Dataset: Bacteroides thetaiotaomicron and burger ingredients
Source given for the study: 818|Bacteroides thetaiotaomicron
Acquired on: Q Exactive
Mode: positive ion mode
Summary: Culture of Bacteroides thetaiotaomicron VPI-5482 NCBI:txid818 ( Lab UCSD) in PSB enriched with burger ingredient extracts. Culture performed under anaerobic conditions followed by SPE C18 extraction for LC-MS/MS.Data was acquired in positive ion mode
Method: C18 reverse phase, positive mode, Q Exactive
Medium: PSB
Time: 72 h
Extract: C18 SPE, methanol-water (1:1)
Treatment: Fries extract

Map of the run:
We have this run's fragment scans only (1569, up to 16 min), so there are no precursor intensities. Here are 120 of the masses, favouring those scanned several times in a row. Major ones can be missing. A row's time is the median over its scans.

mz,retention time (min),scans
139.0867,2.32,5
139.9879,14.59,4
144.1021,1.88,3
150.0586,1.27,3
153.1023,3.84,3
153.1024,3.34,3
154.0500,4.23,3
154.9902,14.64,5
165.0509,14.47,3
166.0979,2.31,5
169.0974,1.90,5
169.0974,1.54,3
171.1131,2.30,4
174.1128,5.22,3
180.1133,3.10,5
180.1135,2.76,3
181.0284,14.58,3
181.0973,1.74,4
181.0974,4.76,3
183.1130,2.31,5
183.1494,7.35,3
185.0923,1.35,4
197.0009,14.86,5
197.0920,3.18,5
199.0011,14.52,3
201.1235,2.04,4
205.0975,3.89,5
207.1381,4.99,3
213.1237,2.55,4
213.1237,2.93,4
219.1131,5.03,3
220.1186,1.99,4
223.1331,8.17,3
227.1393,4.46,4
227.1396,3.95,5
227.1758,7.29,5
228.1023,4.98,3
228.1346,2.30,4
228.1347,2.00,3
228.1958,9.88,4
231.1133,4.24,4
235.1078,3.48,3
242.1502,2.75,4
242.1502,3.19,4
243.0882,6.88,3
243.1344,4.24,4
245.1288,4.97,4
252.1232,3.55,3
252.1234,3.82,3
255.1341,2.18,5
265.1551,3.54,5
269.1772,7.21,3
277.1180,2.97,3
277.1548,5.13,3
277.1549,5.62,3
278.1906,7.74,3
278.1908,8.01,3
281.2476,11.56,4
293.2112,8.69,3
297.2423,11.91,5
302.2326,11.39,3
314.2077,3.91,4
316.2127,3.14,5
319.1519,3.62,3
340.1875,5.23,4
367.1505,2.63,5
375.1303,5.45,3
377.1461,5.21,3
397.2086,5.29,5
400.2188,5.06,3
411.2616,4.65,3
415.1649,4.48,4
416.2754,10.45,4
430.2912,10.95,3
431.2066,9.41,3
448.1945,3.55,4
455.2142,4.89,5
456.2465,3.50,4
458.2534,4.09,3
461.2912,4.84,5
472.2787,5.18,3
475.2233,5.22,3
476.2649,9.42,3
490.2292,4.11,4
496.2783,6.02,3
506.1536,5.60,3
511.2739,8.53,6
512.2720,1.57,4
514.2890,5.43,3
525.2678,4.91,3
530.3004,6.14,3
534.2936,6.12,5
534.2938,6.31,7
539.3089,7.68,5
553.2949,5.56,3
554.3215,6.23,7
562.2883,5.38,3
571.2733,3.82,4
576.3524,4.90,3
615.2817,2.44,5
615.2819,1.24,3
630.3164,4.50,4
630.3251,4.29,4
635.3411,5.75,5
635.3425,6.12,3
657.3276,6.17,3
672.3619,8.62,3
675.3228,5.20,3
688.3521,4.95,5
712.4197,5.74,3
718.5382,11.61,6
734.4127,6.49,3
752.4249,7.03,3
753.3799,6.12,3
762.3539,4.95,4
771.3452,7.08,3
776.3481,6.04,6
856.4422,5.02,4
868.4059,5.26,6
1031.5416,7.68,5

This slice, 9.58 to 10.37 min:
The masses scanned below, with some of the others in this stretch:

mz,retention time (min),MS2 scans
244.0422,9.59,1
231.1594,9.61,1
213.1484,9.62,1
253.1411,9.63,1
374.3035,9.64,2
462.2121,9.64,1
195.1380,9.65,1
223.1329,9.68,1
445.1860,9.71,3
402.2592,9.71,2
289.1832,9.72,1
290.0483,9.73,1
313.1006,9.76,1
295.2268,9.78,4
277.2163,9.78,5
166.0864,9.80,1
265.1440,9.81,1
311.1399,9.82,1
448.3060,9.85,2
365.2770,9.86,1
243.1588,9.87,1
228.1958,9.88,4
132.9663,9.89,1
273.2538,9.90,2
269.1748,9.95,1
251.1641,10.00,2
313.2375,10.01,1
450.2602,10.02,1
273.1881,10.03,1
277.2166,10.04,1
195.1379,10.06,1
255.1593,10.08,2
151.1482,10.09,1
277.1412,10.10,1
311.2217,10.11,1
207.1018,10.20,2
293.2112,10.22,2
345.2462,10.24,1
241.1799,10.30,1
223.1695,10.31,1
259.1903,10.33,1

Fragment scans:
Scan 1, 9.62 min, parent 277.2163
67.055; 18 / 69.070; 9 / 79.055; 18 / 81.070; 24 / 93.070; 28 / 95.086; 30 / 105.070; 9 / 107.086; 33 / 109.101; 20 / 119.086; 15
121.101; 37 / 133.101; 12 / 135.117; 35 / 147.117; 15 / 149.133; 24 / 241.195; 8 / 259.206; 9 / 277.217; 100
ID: Composition C18H29O2+; not identified further.
Annotated peaks:
m/z 277.217 C18H29O2+ (precursor)
m/z 259.206 C18H27O+
m/z 241.195 C18H25+
m/z 149.133 C11H17+
m/z 147.117 C11H15+
m/z 135.117 C10H15+
m/z 133.101 C10H13+
m/z 121.101 C9H13+
m/z 119.086 C9H11+
m/z 109.101 C8H13+
m/z 107.086 C8H11+
m/z 105.070 C8H9+
m/z 95.086 C7H11+
m/z 93.070 C7H9+
m/z 81.070 C6H9+
m/z 79.055 C6H7+
m/z 69.070 C5H9+
m/z 67.055 C5H7+

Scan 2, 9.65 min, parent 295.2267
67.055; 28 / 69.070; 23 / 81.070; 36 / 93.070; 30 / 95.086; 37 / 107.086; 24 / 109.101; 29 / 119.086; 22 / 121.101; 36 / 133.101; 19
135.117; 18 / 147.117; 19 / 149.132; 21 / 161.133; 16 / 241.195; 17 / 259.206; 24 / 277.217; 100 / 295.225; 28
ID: Composition C18H31O3+; not identified further.
Annotated peaks:
m/z 295.225 C18H31O3+ (precursor)
m/z 277.217 C18H29O2+
m/z 259.206 C18H27O+
m/z 241.195 C18H25+
m/z 161.133 C12H17+
m/z 149.132 C11H17+
m/z 147.117 C11H15+
m/z 135.117 C10H15+
m/z 133.101 C10H13+
m/z 121.101 C9H13+
m/z 119.086 C9H11+
m/z 109.101 C8H13+
m/z 107.086 C8H11+
m/z 95.086 C7H11+
m/z 93.070 C7H9+
m/z 81.070 C6H9+
m/z 69.070 C5H9+
m/z 67.055 C5H7+

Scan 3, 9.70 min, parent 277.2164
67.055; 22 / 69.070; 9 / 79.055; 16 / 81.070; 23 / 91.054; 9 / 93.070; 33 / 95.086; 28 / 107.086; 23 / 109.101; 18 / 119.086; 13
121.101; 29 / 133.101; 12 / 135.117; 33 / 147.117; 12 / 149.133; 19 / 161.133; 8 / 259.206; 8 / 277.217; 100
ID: Composition C18H29O2+; not identified further.
Annotated peaks:
m/z 277.217 C18H29O2+ (precursor)
m/z 259.206 C18H27O+
m/z 161.133 C12H17+
m/z 149.133 C11H17+
m/z 147.117 C11H15+
m/z 135.117 C10H15+
m/z 133.101 C10H13+
m/z 121.101 C9H13+
m/z 119.086 C9H11+
m/z 109.101 C8H13+
m/z 107.086 C8H11+
m/z 95.086 C7H11+
m/z 93.070 C7H9+
m/z 91.054 C7H7+
m/z 81.070 C6H9+
m/z 79.055 C6H7+
m/z 69.070 C5H9+
m/z 67.055 C5H7+

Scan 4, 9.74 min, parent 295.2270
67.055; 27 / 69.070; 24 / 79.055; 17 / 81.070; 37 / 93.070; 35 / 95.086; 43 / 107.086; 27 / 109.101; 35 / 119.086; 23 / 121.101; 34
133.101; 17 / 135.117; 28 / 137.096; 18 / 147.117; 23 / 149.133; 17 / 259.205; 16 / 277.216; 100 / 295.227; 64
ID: Composition C18H31O3+; not identified further.
Annotated peaks:
m/z 295.227 C18H31O3+ (precursor)
m/z 277.216 C18H29O2+
m/z 149.133 C11H17+
m/z 147.117 C11H15+
m/z 137.096 C9H13O+
m/z 135.117 C10H15+
m/z 133.101 C10H13+
m/z 121.101 C9H13+
m/z 119.086 C9H11+
m/z 109.101 C8H13+
m/z 107.086 C8H11+
m/z 95.086 C7H11+
m/z 93.070 C7H9+
m/z 81.070 C6H9+
m/z 79.055 C6H7+
m/z 69.070 C5H9+
m/z 67.055 C5H7+

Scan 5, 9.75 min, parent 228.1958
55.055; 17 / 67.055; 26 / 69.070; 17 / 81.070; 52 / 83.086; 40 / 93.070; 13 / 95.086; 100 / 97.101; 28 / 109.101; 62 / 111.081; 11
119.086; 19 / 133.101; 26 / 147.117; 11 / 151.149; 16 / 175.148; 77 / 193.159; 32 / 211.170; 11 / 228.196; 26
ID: Composition C13H26NO2+; not identified further.
Annotated peaks:
m/z 228.196 C13H26NO2+ (precursor)
m/z 211.170 C13H23O2+
m/z 193.159 C13H21O+
m/z 175.148 C13H19+
m/z 151.149 C11H19+
m/z 147.117 C11H15+
m/z 133.101 C10H13+
m/z 119.086 C9H11+
m/z 111.081 C7H11O+
m/z 109.101 C8H13+
m/z 97.101 C7H13+
m/z 95.086 C7H11+
m/z 93.070 C7H9+
m/z 83.086 C6H11+
m/z 81.070 C6H9+
m/z 69.070 C5H9+
m/z 67.055 C5H7+
m/z 55.055 C4H7+

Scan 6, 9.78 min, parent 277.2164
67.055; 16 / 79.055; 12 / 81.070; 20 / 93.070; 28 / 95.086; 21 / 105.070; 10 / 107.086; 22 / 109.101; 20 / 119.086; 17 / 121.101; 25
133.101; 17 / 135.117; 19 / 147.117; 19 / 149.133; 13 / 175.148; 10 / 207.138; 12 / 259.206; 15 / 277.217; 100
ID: Composition C18H29O2+; not identified further.
Annotated peaks:
m/z 277.217 C18H29O2+ (precursor)
m/z 259.206 C18H27O+
m/z 207.138 C13H19O2+
m/z 175.148 C13H19+
m/z 149.133 C11H17+
m/z 147.117 C11H15+
m/z 135.117 C10H15+
m/z 133.101 C10H13+
m/z 121.101 C9H13+
m/z 119.086 C9H11+
m/z 109.101 C8H13+
m/z 107.086 C8H11+
m/z 105.070 C8H9+
m/z 95.086 C7H11+
m/z 93.070 C7H9+
m/z 81.070 C6H9+
m/z 79.055 C6H7+
m/z 67.055 C5H7+

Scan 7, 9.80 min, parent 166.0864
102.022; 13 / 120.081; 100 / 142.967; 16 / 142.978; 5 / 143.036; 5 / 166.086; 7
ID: Ion C9H12NO2+, likely [M+H]+ of C9H11NO2; structure open.
Possible structures for C9H11NO2 [M+H]+ (probability):
Phenylalanine, NC(Cc1ccccc1)C(=O)O, p=0.44
something else, p=0.56
Annotated peaks:
m/z 166.086 C9H12NO2+ (precursor)
m/z 120.081 C8H10N+

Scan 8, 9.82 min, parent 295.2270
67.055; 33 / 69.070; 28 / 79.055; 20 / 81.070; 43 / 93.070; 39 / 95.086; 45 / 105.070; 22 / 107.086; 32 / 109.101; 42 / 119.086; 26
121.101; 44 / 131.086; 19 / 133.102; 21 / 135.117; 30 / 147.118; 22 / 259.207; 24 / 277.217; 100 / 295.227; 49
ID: Composition C18H31O3+; not identified further.
Annotated peaks:
m/z 295.227 C18H31O3+ (precursor)
m/z 277.217 C18H29O2+
m/z 259.207 C18H27O+
m/z 147.118 C11H15+
m/z 135.117 C10H15+
m/z 133.102 C10H13+
m/z 131.086 C10H11+
m/z 121.101 C9H13+
m/z 119.086 C9H11+
m/z 109.101 C8H13+
m/z 107.086 C8H11+
m/z 105.070 C8H9+
m/z 95.086 C7H11+
m/z 93.070 C7H9+
m/z 81.070 C6H9+
m/z 79.055 C6H7+
m/z 69.070 C5H9+
m/z 67.055 C5H7+

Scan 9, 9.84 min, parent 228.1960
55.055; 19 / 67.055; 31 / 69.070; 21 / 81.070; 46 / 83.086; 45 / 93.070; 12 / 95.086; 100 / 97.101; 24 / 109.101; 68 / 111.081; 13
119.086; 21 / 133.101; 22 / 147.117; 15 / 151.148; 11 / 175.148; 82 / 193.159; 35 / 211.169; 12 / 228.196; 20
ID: Composition C13H26NO2+; not identified further.
Annotated peaks:
m/z 228.196 C13H26NO2+ (precursor)
m/z 211.169 C13H23O2+
m/z 193.159 C13H21O+
m/z 175.148 C13H19+
m/z 151.148 C11H19+
m/z 147.117 C11H15+
m/z 133.101 C10H13+
m/z 119.086 C9H11+
m/z 111.081 C7H11O+
m/z 109.101 C8H13+
m/z 97.101 C7H13+
m/z 95.086 C7H11+
m/z 93.070 C7H9+
m/z 83.086 C6H11+
m/z 81.070 C6H9+
m/z 69.070 C5H9+
m/z 67.055 C5H7+
m/z 55.055 C4H7+

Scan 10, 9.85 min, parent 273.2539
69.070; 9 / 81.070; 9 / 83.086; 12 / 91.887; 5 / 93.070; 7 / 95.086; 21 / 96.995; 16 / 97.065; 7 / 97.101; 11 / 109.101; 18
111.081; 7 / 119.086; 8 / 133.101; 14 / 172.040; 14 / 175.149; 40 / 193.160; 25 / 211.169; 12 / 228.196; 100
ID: Precursor loses C2H7N to 228.196. Low-mass fragments fit 109.101 C8H13+, 97.101 C7H13+, 95.086 C7H11+, 83.086 C6H11+, 81.070 C6H9+, 69.070 C5H9+. Formula candidates: C15H33N2O2+, score 0.10.

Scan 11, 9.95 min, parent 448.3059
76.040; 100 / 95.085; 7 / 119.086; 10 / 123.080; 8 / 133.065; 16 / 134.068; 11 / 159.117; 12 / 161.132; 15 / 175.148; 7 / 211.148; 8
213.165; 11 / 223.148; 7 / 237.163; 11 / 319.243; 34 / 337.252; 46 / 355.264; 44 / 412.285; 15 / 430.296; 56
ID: Composition C26H42NO5+; not identified further.
Annotated peaks:
m/z 430.296 C26H40NO4+
m/z 412.285 C26H38NO3+
m/z 355.264 C24H35O2+
m/z 337.252 C24H33O+
m/z 319.243 C24H31+
m/z 237.163 C18H21+
m/z 223.148 C17H19+
m/z 213.165 C16H21+
m/z 211.148 C16H19+
m/z 175.148 C13H19+
m/z 161.132 C12H17+
m/z 159.117 C12H15+
m/z 133.065 C9H9O+
m/z 123.080 C8H11O+
m/z 119.086 C9H11+
m/z 95.085 C7H11+
m/z 76.040 C2H6NO2+

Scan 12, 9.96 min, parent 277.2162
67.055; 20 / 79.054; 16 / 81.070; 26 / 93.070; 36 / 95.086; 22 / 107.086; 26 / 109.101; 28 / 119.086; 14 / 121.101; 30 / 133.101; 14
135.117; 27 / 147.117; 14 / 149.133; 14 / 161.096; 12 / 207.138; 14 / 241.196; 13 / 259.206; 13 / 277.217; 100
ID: Composition C18H29O2+; not identified further.
Annotated peaks:
m/z 277.217 C18H29O2+ (precursor)
m/z 259.206 C18H27O+
m/z 241.196 C18H25+
m/z 207.138 C13H19O2+
m/z 161.096 C11H13O+
m/z 149.133 C11H17+
m/z 147.117 C11H15+
m/z 135.117 C10H15+
m/z 133.101 C10H13+
m/z 121.101 C9H13+
m/z 119.086 C9H11+
m/z 109.101 C8H13+
m/z 107.086 C8H11+
m/z 95.086 C7H11+
m/z 93.070 C7H9+
m/z 81.070 C6H9+
m/z 79.054 C6H7+
m/z 67.055 C5H7+

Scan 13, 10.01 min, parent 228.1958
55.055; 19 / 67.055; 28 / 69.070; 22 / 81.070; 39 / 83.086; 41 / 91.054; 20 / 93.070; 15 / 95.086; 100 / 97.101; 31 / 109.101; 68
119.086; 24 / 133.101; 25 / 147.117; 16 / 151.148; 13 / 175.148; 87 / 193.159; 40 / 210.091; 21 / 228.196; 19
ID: Composition C13H26NO2+; not identified further. Class: Fatty Acyls.
Annotated peaks:
m/z 228.196 C13H26NO2+ (precursor)
m/z 193.159 C13H21O+
m/z 175.148 C13H19+
m/z 151.148 C11H19+
m/z 147.117 C11H15+
m/z 133.101 C10H13+
m/z 119.086 C9H11+
m/z 109.101 C8H13+
m/z 97.101 C7H13+
m/z 95.086 C7H11+
m/z 93.070 C7H9+
m/z 91.054 C7H7+
m/z 83.086 C6H11+
m/z 81.070 C6H9+
m/z 69.070 C5H9+
m/z 67.055 C5H7+
m/z 55.055 C4H7+

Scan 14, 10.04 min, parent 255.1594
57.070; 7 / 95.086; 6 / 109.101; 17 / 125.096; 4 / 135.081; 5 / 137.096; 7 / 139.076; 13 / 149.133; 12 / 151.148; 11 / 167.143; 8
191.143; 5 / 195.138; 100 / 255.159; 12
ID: Composition C14H23O4+; not identified further.
Annotated peaks:
m/z 255.159 C14H23O4+ (precursor)
m/z 195.138 C12H19O2+
m/z 191.143 C13H19O+
m/z 167.143 C11H19O+
m/z 151.148 C11H19+
m/z 149.133 C11H17+
m/z 139.076 C8H11O2+
m/z 137.096 C9H13O+
m/z 135.081 C9H11O+
m/z 125.096 C8H13O+
m/z 109.101 C8H13+
m/z 95.086 C7H11+
m/z 57.070 C4H9+

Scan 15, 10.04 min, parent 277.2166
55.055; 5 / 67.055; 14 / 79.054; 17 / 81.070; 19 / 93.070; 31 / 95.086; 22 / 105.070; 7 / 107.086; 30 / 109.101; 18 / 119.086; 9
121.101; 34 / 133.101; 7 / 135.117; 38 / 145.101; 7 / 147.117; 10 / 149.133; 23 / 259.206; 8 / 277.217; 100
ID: Composition C18H29O2+; not identified further.
Annotated peaks:
m/z 277.217 C18H29O2+ (precursor)
m/z 259.206 C18H27O+
m/z 149.133 C11H17+
m/z 147.117 C11H15+
m/z 145.101 C11H13+
m/z 135.117 C10H15+
m/z 133.101 C10H13+
m/z 121.101 C9H13+
m/z 119.086 C9H11+
m/z 109.101 C8H13+
m/z 107.086 C8H11+
m/z 105.070 C8H9+
m/z 95.086 C7H11+
m/z 93.070 C7H9+
m/z 81.070 C6H9+
m/z 79.054 C6H7+
m/z 67.055 C5H7+
m/z 55.055 C4H7+

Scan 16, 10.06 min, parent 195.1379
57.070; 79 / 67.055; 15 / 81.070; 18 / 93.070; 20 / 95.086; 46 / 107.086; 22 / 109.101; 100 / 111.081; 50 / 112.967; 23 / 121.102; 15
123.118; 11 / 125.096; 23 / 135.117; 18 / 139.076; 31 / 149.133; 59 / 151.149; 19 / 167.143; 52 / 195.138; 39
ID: Composition C12H19O2+; not identified further.
Annotated peaks:
m/z 195.138 C12H19O2+ (precursor)
m/z 167.143 C11H19O+
m/z 151.149 C11H19+
m/z 149.133 C11H17+
m/z 139.076 C8H11O2+
m/z 135.117 C10H15+
m/z 125.096 C8H13O+
m/z 123.118 C9H15+
m/z 121.102 C9H13+
m/z 111.081 C7H11O+
m/z 109.101 C8H13+
m/z 107.086 C8H11+
m/z 95.086 C7H11+
m/z 93.070 C7H9+
m/z 81.070 C6H9+
m/z 67.055 C5H7+
m/z 57.070 C4H9+

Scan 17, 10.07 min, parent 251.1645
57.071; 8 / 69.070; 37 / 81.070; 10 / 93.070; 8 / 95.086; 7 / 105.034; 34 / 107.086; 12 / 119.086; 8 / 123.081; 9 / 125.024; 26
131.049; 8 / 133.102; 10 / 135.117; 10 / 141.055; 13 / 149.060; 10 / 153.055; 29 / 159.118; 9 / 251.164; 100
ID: Composition C15H23O3+; not identified further.
Annotated peaks:
m/z 251.164 C15H23O3+ (precursor)
m/z 159.118 C12H15+
m/z 153.055 C8H9O3+
m/z 149.060 C9H9O2+
m/z 141.055 C7H9O3+
m/z 135.117 C10H15+
m/z 133.102 C10H13+
m/z 131.049 C9H7O+
m/z 125.024 C6H5O3+
m/z 123.081 C8H11O+
m/z 119.086 C9H11+
m/z 107.086 C8H11+
m/z 105.034 C7H5O+
m/z 95.086 C7H11+
m/z 93.070 C7H9+
m/z 81.070 C6H9+
m/z 69.070 C5H9+
m/z 57.071 C4H9+

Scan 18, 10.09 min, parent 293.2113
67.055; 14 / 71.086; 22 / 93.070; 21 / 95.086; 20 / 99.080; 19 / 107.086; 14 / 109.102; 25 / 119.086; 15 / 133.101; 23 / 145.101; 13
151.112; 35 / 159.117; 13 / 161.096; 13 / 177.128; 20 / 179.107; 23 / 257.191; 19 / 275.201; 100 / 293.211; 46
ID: Composition C18H29O3+; not identified further.
Annotated peaks:
m/z 293.211 C18H29O3+ (precursor)
m/z 275.201 C18H27O2+
m/z 257.191 C18H25O+
m/z 179.107 C11H15O2+
m/z 177.128 C12H17O+
m/z 161.096 C11H13O+
m/z 159.117 C12H15+
m/z 151.112 C10H15O+
m/z 145.101 C11H13+
m/z 133.101 C10H13+
m/z 119.086 C9H11+
m/z 109.102 C8H13+
m/z 107.086 C8H11+
m/z 99.080 C6H11O+
m/z 95.086 C7H11+
m/z 93.070 C7H9+
m/z 71.086 C5H11+
m/z 67.055 C5H7+

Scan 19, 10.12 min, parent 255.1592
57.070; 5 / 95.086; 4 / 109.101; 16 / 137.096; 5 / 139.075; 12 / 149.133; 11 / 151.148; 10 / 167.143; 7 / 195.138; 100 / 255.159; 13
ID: Composition C14H23O4+; not identified further.
Annotated peaks:
m/z 255.159 C14H23O4+ (precursor)
m/z 195.138 C12H19O2+
m/z 167.143 C11H19O+
m/z 151.148 C11H19+
m/z 149.133 C11H17+
m/z 139.075 C8H11O2+
m/z 137.096 C9H13O+
m/z 109.101 C8H13+
m/z 95.086 C7H11+
m/z 57.070 C4H9+

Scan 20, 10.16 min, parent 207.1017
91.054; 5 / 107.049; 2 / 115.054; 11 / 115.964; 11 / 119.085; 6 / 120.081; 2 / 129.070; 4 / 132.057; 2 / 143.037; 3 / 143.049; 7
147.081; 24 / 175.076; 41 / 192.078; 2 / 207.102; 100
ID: Level 3: related to the [M+H-H2O]+ ion of Sinapyl alcohol, COc1cc(C=CCO)cc(OC)c1O, with +CH2 (+14.0157 Da). (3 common, 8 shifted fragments) That gives C12H15O3+. The formula is firmer than the structure.
Annotated peaks:
m/z 207.102 C12H15O3+ (precursor)
m/z 175.076 C11H11O2+
m/z 147.081 C10H11O+
m/z 143.049 C10H7O+
m/z 129.070 C10H9+
m/z 119.085 C9H11+
m/z 115.054 C9H7+
m/z 91.054 C7H7+

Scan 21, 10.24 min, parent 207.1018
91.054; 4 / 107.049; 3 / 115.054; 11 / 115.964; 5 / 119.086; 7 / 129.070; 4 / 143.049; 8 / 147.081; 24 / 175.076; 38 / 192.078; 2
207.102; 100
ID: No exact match. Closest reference: Sinapyl alcohol, COc1cc(C=CCO)cc(OC)c1O ([M+H-H2O]+ 193.0859), shifted by +14.0157 (+CH2). 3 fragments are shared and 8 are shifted. That gives C12H15O3+. Suggests one more CH2 (methylated form or homolog). The link is tentative.
Annotated peaks:
m/z 207.102 C12H15O3+ (precursor)
m/z 175.076 C11H11O2+
m/z 147.081 C10H11O+
m/z 143.049 C10H7O+
m/z 129.070 C10H9+
m/z 119.086 C9H11+
m/z 115.054 C9H7+
m/z 91.054 C7H7+

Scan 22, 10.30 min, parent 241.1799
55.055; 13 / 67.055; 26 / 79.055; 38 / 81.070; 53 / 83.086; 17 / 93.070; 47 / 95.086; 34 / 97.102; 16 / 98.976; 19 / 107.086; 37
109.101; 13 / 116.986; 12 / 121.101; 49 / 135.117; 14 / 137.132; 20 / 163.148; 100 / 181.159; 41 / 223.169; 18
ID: Composition C14H25O3+; not identified further.
Annotated peaks:
m/z 223.169 C14H23O2+
m/z 181.159 C12H21O+
m/z 163.148 C12H19+
m/z 137.132 C10H17+
m/z 135.117 C10H15+
m/z 121.101 C9H13+
m/z 109.101 C8H13+
m/z 107.086 C8H11+
m/z 97.102 C7H13+
m/z 95.086 C7H11+
m/z 93.070 C7H9+
m/z 83.086 C6H11+
m/z 81.070 C6H9+
m/z 79.055 C6H7+
m/z 67.055 C5H7+
m/z 55.055 C4H7+

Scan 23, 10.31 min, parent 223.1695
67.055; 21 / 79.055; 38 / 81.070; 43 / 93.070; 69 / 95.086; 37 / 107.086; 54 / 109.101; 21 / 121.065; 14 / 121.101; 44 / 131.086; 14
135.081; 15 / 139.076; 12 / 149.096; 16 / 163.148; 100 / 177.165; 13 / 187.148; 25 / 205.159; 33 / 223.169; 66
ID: Composition C14H23O2+; not identified further.
Annotated peaks:
m/z 223.169 C14H23O2+ (precursor)
m/z 205.159 C14H21O+
m/z 187.148 C14H19+
m/z 177.165 C13H21+
m/z 163.148 C12H19+
m/z 149.096 C10H13O+
m/z 139.076 C8H11O2+
m/z 135.081 C9H11O+
m/z 121.101 C9H13+
m/z 121.065 C8H9O+
m/z 109.101 C8H13+
m/z 107.086 C8H11+
m/z 95.086 C7H11+
m/z 93.070 C7H9+
m/z 81.070 C6H9+
m/z 79.055 C6H7+
m/z 67.055 C5H7+

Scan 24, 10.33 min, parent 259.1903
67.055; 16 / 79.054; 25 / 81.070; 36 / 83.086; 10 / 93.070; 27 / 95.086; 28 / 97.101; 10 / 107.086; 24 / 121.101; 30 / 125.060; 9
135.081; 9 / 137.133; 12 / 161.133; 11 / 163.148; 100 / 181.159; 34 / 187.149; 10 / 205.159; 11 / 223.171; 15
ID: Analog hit: Brassylic acid | O=C(O)CCCCCCCCCCCC(=O)O | [M+H]+ | delta +14.0157 | +CH2. (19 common, 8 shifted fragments) Likely C14H26O4, observed as [M+H]+. The formula is firmer than the structure.
Annotated peaks:
m/z 205.159 C14H21O+
m/z 187.149 C14H19+
m/z 181.159 C12H21O+
m/z 163.148 C12H19+
m/z 161.133 C12H17+
m/z 137.133 C10H17+
m/z 121.101 C9H13+
m/z 107.086 C8H11+
m/z 97.101 C7H13+
m/z 95.086 C7H11+
m/z 93.070 C7H9+
m/z 83.086 C6H11+
m/z 81.070 C6H9+
m/z 79.054 C6H7+
m/z 67.055 C5H7+

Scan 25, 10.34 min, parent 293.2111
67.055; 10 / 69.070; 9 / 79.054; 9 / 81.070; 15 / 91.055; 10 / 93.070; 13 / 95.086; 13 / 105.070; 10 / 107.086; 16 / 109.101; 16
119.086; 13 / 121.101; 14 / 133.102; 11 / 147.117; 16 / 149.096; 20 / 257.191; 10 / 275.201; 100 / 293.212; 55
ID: Composition C18H29O3+; not identified further. Class: Fatty Acyls.
Annotated peaks:
m/z 293.212 C18H29O3+ (precursor)
m/z 275.201 C18H27O2+
m/z 257.191 C18H25O+
m/z 149.096 C10H13O+
m/z 147.117 C11H15+
m/z 133.102 C10H13+
m/z 121.101 C9H13+
m/z 119.086 C9H11+
m/z 109.101 C8H13+
m/z 107.086 C8H11+
m/z 105.070 C8H9+
m/z 95.086 C7H11+
m/z 93.070 C7H9+
m/z 91.055 C7H7+
m/z 81.070 C6H9+
m/z 79.054 C6H7+
m/z 69.070 C5H9+
m/z 67.055 C5H7+

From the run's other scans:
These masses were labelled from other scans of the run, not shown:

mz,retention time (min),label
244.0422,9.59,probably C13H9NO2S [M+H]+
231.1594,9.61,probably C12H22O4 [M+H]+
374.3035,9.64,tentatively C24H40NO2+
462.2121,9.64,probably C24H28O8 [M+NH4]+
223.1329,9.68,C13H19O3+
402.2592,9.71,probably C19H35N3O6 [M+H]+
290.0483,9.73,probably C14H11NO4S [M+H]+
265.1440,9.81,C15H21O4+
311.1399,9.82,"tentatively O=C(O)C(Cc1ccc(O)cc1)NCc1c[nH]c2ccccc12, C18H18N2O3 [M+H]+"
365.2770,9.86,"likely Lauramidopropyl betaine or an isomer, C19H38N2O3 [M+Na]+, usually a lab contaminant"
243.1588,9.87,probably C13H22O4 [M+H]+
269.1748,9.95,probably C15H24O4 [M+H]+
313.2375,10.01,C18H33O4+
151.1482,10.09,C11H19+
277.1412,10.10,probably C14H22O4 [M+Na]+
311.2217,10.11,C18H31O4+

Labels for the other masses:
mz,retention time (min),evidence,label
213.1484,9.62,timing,probably [M+H-H2O]+ of the molecule that gives 231.1594 (C12H22O4)
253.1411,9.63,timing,probably [M+Na]+ of the molecule that gives 231.1594 (C12H22O4)
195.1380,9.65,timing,probably [M+H-2H2O]+ of the molecule that gives 231.1594 (C12H22O4)
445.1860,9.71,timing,probably [M+H]+ of the molecule that gives 462.2121 (C24H28O8)
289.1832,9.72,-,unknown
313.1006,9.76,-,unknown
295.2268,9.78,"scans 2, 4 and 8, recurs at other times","C18H31O3+ (perhaps background, or a peak's tail)"
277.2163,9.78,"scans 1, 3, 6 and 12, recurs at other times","C18H29O2+ (perhaps background, or a peak's tail)"
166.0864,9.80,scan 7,probably C9H11NO2 [M+H]+
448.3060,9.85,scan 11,C26H42NO5+
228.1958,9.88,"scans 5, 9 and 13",C13H26NO2+
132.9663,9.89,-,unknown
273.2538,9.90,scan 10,unknown
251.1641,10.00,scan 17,C15H23O3+
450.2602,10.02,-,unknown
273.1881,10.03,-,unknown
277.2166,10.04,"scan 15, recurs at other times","C18H29O2+ (perhaps background, or a peak's tail)"
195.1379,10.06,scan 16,C12H19O2+
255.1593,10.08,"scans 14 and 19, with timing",probably [M+H]+ of the molecule that gives 277.1412 (C14H22O4)
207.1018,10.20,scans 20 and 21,C12H15O3+
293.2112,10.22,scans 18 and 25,C18H29O3+
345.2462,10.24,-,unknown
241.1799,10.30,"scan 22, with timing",probably [M+H-H2O]+ of the molecule that gives 259.1903 (C14H26O4)
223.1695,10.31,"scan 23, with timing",probably [M+H-2H2O]+ of the molecule that gives 259.1903 (C14H26O4)
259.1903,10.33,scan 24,probably C14H26O4 [M+H]+

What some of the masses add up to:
- At 9.61 min, 4 masses probably come from one molecule, C12H22O4: 231.1594 [M+H]+, 253.1411 [M+Na]+, 213.1484 [M+H-H2O]+ and 195.1380 [M+H-2H2O]+.
- At 9.64 min, 2 masses probably come from one molecule, C24H28O8: 462.2121 [M+NH4]+ and 445.1860 [M+H]+.
- At 10.10 min, 2 masses probably come from one molecule, C14H22O4: 277.1412 [M+Na]+ and 255.1593 [M+H]+.
- At 10.33 min, 3 masses probably come from one molecule, C14H26O4: 259.1903 [M+H]+, 241.1799 [M+H-H2O]+ and 223.1695 [M+H-2H2O]+.